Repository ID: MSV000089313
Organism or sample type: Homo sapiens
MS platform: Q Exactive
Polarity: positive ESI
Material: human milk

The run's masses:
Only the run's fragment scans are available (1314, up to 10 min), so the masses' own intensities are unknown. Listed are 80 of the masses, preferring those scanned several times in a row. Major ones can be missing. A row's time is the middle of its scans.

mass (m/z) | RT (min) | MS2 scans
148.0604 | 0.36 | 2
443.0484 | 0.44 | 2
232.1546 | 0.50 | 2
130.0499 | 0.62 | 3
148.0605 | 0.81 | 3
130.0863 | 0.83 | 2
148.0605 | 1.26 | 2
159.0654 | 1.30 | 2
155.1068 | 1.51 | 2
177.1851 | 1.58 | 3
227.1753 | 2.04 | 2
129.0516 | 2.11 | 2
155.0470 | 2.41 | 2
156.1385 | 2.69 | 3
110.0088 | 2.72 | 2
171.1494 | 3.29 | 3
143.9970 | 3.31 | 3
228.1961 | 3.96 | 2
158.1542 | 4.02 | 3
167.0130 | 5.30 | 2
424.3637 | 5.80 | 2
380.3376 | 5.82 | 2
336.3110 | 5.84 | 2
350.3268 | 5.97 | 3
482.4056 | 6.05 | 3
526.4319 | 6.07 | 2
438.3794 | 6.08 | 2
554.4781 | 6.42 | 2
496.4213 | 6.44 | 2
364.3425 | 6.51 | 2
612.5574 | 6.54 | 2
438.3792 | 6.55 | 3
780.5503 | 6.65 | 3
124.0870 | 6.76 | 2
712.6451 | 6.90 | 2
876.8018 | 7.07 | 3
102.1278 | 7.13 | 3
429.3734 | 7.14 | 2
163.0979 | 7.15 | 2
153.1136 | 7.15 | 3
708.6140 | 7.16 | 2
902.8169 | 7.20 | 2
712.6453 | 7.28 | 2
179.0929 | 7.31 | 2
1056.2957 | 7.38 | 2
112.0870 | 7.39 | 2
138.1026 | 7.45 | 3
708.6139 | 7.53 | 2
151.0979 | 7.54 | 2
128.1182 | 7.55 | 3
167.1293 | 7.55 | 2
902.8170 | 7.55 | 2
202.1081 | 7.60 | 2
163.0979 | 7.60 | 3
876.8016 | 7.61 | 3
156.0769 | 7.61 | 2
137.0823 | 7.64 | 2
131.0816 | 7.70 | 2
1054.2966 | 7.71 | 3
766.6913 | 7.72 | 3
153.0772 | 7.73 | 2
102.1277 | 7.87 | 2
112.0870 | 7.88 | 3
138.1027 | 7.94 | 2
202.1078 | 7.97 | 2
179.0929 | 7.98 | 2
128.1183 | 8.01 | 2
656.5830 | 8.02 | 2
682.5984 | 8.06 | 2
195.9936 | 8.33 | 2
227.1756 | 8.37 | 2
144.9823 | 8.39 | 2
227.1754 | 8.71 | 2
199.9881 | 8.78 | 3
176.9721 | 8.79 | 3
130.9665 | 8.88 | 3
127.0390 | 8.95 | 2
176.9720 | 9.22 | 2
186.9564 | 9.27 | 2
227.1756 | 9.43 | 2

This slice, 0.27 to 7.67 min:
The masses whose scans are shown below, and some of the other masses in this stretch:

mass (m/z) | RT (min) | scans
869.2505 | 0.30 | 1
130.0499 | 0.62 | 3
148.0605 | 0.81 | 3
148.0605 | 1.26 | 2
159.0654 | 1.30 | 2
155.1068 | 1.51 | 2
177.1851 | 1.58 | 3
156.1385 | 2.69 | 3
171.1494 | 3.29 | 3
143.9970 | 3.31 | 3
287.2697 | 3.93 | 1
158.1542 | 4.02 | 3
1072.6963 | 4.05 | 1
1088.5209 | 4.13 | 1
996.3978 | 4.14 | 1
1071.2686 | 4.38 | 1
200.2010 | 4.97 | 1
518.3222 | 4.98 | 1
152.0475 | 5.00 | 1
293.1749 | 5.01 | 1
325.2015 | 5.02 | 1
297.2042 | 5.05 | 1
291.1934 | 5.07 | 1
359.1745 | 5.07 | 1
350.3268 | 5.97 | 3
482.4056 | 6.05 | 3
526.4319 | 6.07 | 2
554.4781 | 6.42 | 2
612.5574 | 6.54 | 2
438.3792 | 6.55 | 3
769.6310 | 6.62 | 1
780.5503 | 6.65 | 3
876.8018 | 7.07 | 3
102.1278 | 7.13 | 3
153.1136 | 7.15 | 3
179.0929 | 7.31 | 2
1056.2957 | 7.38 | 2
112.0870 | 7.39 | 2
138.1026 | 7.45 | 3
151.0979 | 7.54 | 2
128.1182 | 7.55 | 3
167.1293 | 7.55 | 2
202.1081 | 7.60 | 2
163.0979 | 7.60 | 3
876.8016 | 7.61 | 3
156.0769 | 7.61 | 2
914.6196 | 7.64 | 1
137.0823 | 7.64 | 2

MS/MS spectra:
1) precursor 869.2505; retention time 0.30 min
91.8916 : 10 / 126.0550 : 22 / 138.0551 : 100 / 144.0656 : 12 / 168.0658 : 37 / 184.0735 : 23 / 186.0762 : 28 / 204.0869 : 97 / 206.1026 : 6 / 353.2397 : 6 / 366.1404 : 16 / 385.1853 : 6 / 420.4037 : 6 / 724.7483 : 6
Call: By mass alone: 168.0658 C8H10NO3+, 144.0656 C6H10NO3+, 138.0551 C7H8NO2+, 126.0550 C6H8NO2+.

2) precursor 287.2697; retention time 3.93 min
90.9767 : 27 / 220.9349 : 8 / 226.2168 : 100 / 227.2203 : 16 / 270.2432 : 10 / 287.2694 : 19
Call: Ion formula probably C16H35N2O2+. Another ion of the same compound would help confirm this.
Fragment ions: 226.2168 C14H28NO+ loss of C2H7NO; 270.2432 C16H32NO2+ loss of NH3; 287.2694 precursor

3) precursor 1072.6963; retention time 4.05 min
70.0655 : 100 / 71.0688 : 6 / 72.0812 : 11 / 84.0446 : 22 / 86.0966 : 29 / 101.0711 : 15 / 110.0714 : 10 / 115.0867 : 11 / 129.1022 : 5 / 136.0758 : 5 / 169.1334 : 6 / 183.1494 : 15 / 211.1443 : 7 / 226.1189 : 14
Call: By mass alone: 169.1334 C9H17N2O+, 129.1022 C6H13N2O+, 115.0867 C5H11N2O+, 110.0714 C5H8N3+, 101.0711 C4H9N2O+, 86.0966 C5H12N+, 84.0446 C4H6NO+, 72.0812 C4H10N+, 70.0655 C4H8N+. Commonly read as 86.0966 (leucine or isoleucine immonium), 84.0446 (glutamate or glutamine fragment), 70.0655 (proline immonium), though other structures fit.

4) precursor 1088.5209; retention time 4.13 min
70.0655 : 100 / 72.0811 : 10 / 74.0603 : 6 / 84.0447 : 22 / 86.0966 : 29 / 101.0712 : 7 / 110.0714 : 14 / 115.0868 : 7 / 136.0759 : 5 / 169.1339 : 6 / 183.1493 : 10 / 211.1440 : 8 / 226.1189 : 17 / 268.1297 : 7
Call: By mass alone: 169.1339 C9H17N2O+, 136.0759 C8H10NO+, 115.0868 C5H11N2O+, 110.0714 C5H8N3+, 101.0712 C4H9N2O+, 86.0966 C5H12N+, 84.0447 C4H6NO+, 74.0603 C3H8NO+, 72.0811 C4H10N+, 70.0655 C4H8N+. Commonly read as 86.0966 (leucine or isoleucine immonium), 84.0447 (glutamate or glutamine fragment), 70.0655 (proline immonium), though other structures fit.

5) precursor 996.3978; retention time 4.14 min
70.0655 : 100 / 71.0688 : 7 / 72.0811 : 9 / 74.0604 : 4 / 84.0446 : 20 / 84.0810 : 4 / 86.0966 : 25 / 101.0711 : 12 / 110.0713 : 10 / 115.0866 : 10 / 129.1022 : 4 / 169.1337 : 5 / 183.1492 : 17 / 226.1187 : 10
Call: By mass alone: 169.1337 C9H17N2O+, 115.0866 C5H11N2O+, 110.0713 C5H8N3+, 101.0711 C4H9N2O+, 86.0966 C5H12N+, 84.0446 C4H6NO+, 72.0811 C4H10N+, 70.0655 C4H8N+. Commonly read as 86.0966 (leucine or isoleucine immonium), 84.0446 (glutamate or glutamine fragment), 70.0655 (proline immonium), though other structures fit.

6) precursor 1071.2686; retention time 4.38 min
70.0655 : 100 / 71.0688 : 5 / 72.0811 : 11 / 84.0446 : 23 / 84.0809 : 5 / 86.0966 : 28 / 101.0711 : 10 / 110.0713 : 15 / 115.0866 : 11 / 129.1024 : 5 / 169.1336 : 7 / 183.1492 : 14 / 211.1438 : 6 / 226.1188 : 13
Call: By mass alone: 169.1336 C9H17N2O+, 129.1024 C6H13N2O+, 115.0866 C5H11N2O+, 110.0713 C5H8N3+, 101.0711 C4H9N2O+, 86.0966 C5H12N+, 84.0809 C5H10N+, 84.0446 C4H6NO+, 72.0811 C4H10N+, 70.0655 C4H8N+. Commonly read as 110.0713 (histidine immonium), 86.0966 (leucine or isoleucine immonium), 84.0446 (glutamate or glutamine fragment), though other structures fit.

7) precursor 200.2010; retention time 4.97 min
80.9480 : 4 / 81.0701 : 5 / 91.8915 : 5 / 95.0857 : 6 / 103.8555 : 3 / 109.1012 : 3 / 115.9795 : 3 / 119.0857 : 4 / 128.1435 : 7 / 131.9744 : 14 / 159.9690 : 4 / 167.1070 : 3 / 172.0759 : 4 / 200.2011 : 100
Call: Ion formula probably C12H26NO+.

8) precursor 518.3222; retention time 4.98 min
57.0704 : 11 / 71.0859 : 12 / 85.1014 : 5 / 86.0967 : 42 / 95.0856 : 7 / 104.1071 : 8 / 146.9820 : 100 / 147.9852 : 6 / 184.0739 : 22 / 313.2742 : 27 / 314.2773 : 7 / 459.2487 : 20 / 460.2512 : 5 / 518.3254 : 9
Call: A weak lead: LPC 16:0, C24H50NO7P, [M+Na]+.
Fragment ions: 57.0704 C4H9+; 71.0859 C5H11+; 85.1014 C6H13+; 86.0967 C5H12N+; 95.0856 C7H11+; 104.1071 C5H14NO+; 146.9820 C2H5NaO4P+; 313.2742 C19H37O3+; 459.2487 C21H41NaO7P+ loss of C3H9N; 518.3254 precursor

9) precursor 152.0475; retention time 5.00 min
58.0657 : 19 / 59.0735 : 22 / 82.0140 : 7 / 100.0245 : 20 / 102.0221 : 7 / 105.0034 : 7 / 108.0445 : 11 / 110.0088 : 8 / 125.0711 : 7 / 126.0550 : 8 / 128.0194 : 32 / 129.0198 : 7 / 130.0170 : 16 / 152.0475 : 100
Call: Ion formula probably C6H11KNO+. Another ion of the same compound would help confirm this.

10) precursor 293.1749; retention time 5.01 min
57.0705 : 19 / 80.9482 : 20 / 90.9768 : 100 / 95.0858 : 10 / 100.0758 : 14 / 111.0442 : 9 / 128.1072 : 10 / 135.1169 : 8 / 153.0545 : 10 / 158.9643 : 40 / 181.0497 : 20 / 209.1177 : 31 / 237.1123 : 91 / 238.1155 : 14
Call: Ion formula probably C17H25O4+. A better scan would help confirm this. Some main peaks are unassigned, so the spectrum may be mixed.

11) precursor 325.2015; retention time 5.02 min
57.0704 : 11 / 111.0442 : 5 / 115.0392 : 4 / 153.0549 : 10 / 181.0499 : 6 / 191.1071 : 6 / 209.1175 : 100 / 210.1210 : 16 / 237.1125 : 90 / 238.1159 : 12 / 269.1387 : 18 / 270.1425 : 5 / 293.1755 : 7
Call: C18H29O5+; most likely C18H28O5 as [M+H]+. No structure assigned.
Fragment ions: 57.0704 C4H9+; 111.0442 C6H7O2+; 115.0392 C5H7O3+; 153.0549 C8H9O3+; 181.0499 C9H9O4+; 191.1071 C12H15O2+; 209.1175 C12H17O3+; 237.1125 C13H17O4+ loss of C5H12O; 269.1387 C14H21O5+ loss of C4H8; 293.1755 C17H25O4+ loss of CH4O

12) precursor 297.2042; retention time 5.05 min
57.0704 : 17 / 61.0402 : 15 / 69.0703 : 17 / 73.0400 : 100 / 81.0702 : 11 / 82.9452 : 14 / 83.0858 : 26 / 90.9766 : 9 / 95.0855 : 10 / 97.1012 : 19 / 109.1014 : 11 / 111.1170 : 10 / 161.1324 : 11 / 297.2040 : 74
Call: Ion formula probably C15H30NaO4+. A better scan would help confirm this.

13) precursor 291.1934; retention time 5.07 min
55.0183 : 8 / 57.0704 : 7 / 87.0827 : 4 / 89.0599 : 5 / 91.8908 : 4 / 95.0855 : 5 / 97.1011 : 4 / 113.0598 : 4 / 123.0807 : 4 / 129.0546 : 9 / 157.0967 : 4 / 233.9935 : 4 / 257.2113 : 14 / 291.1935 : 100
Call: Composition C16H28NaO3+; not identified further. Another ion of the same compound would help confirm this.
Fragment ions: 55.0183 C3H3O+; 57.0704 C4H9+; 95.0855 C7H11+; 97.1011 C7H13+; 113.0598 C6H9O2+; 123.0807 C8H11O+; 129.0546 C6H9O3+; 291.1935 precursor

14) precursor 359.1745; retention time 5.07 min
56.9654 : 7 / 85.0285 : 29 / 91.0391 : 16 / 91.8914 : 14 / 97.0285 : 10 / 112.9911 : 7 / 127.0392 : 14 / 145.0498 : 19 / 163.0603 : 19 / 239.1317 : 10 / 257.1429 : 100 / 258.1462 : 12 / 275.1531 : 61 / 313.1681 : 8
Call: By mass alone: 145.0498 C6H9O4+, 127.0392 C6H7O3+, 97.0285 C5H5O2+, 91.0391 C3H7O3+, 85.0285 C4H5O2+.

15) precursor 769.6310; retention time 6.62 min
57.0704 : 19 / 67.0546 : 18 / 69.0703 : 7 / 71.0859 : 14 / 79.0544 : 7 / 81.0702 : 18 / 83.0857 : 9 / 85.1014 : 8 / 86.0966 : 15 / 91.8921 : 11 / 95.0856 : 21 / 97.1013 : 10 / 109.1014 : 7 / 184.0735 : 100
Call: By mass alone: 109.1014 C8H13+, 97.1013 C7H13+, 95.0856 C7H11+, 86.0966 C5H12N+, 85.1014 C6H13+, 83.0857 C6H11+, 81.0702 C6H9+, 79.0544 C6H7+, 71.0859 C5H11+, 69.0703 C5H9+, 67.0546 C5H7+, 57.0704 C4H9+.

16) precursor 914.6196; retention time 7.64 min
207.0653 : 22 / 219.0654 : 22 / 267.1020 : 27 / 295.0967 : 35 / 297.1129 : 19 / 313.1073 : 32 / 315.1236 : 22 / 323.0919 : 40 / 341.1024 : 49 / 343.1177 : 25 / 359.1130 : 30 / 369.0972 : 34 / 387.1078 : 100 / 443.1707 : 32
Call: Unassigned.

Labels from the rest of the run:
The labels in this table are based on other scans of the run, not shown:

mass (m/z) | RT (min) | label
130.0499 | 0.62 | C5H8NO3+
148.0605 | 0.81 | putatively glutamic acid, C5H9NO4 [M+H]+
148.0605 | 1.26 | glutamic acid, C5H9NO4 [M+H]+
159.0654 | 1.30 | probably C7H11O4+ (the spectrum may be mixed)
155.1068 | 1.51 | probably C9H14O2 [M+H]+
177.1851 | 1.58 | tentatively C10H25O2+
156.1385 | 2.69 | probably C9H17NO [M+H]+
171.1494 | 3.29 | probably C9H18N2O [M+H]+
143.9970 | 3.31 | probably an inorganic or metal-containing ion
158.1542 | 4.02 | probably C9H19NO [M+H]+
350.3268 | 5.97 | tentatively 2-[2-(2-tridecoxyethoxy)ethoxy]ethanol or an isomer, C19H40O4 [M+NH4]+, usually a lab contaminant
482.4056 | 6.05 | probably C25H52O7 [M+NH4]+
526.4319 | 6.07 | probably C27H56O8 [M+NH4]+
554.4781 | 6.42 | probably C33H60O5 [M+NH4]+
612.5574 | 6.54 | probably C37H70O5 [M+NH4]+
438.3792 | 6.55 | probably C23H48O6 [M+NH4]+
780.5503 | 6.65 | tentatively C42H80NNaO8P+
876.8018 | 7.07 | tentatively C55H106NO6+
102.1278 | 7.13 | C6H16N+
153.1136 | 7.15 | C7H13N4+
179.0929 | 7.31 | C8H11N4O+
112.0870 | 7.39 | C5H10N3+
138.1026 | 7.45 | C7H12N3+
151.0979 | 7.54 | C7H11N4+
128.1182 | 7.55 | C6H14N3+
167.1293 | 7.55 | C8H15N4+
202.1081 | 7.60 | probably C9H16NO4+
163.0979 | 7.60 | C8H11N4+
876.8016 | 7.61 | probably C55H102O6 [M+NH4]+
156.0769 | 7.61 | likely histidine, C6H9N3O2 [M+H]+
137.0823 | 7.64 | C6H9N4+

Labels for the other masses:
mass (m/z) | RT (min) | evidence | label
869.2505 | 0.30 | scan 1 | unknown
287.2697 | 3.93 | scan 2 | tentatively C16H35N2O2+
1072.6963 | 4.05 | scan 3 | unknown
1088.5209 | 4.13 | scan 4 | unknown
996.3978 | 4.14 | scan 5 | unknown
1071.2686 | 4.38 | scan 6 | unknown
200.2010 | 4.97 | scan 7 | tentatively C12H26NO+
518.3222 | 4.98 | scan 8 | tentatively LPC 16:0, C24H50NO7P [M+Na]+
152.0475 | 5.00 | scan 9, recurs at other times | tentatively C6H11KNO+ (perhaps background, or a peak's tail)
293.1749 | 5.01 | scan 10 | tentatively C17H25O4+ (the spectrum may be mixed)
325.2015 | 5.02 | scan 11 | probably C18H28O5 [M+H]+
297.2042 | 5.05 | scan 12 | tentatively C15H30NaO4+
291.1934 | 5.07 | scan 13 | probably C16H28NaO3+
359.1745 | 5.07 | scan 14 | unknown
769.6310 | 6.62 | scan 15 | unknown
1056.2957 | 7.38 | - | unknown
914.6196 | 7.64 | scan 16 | unknown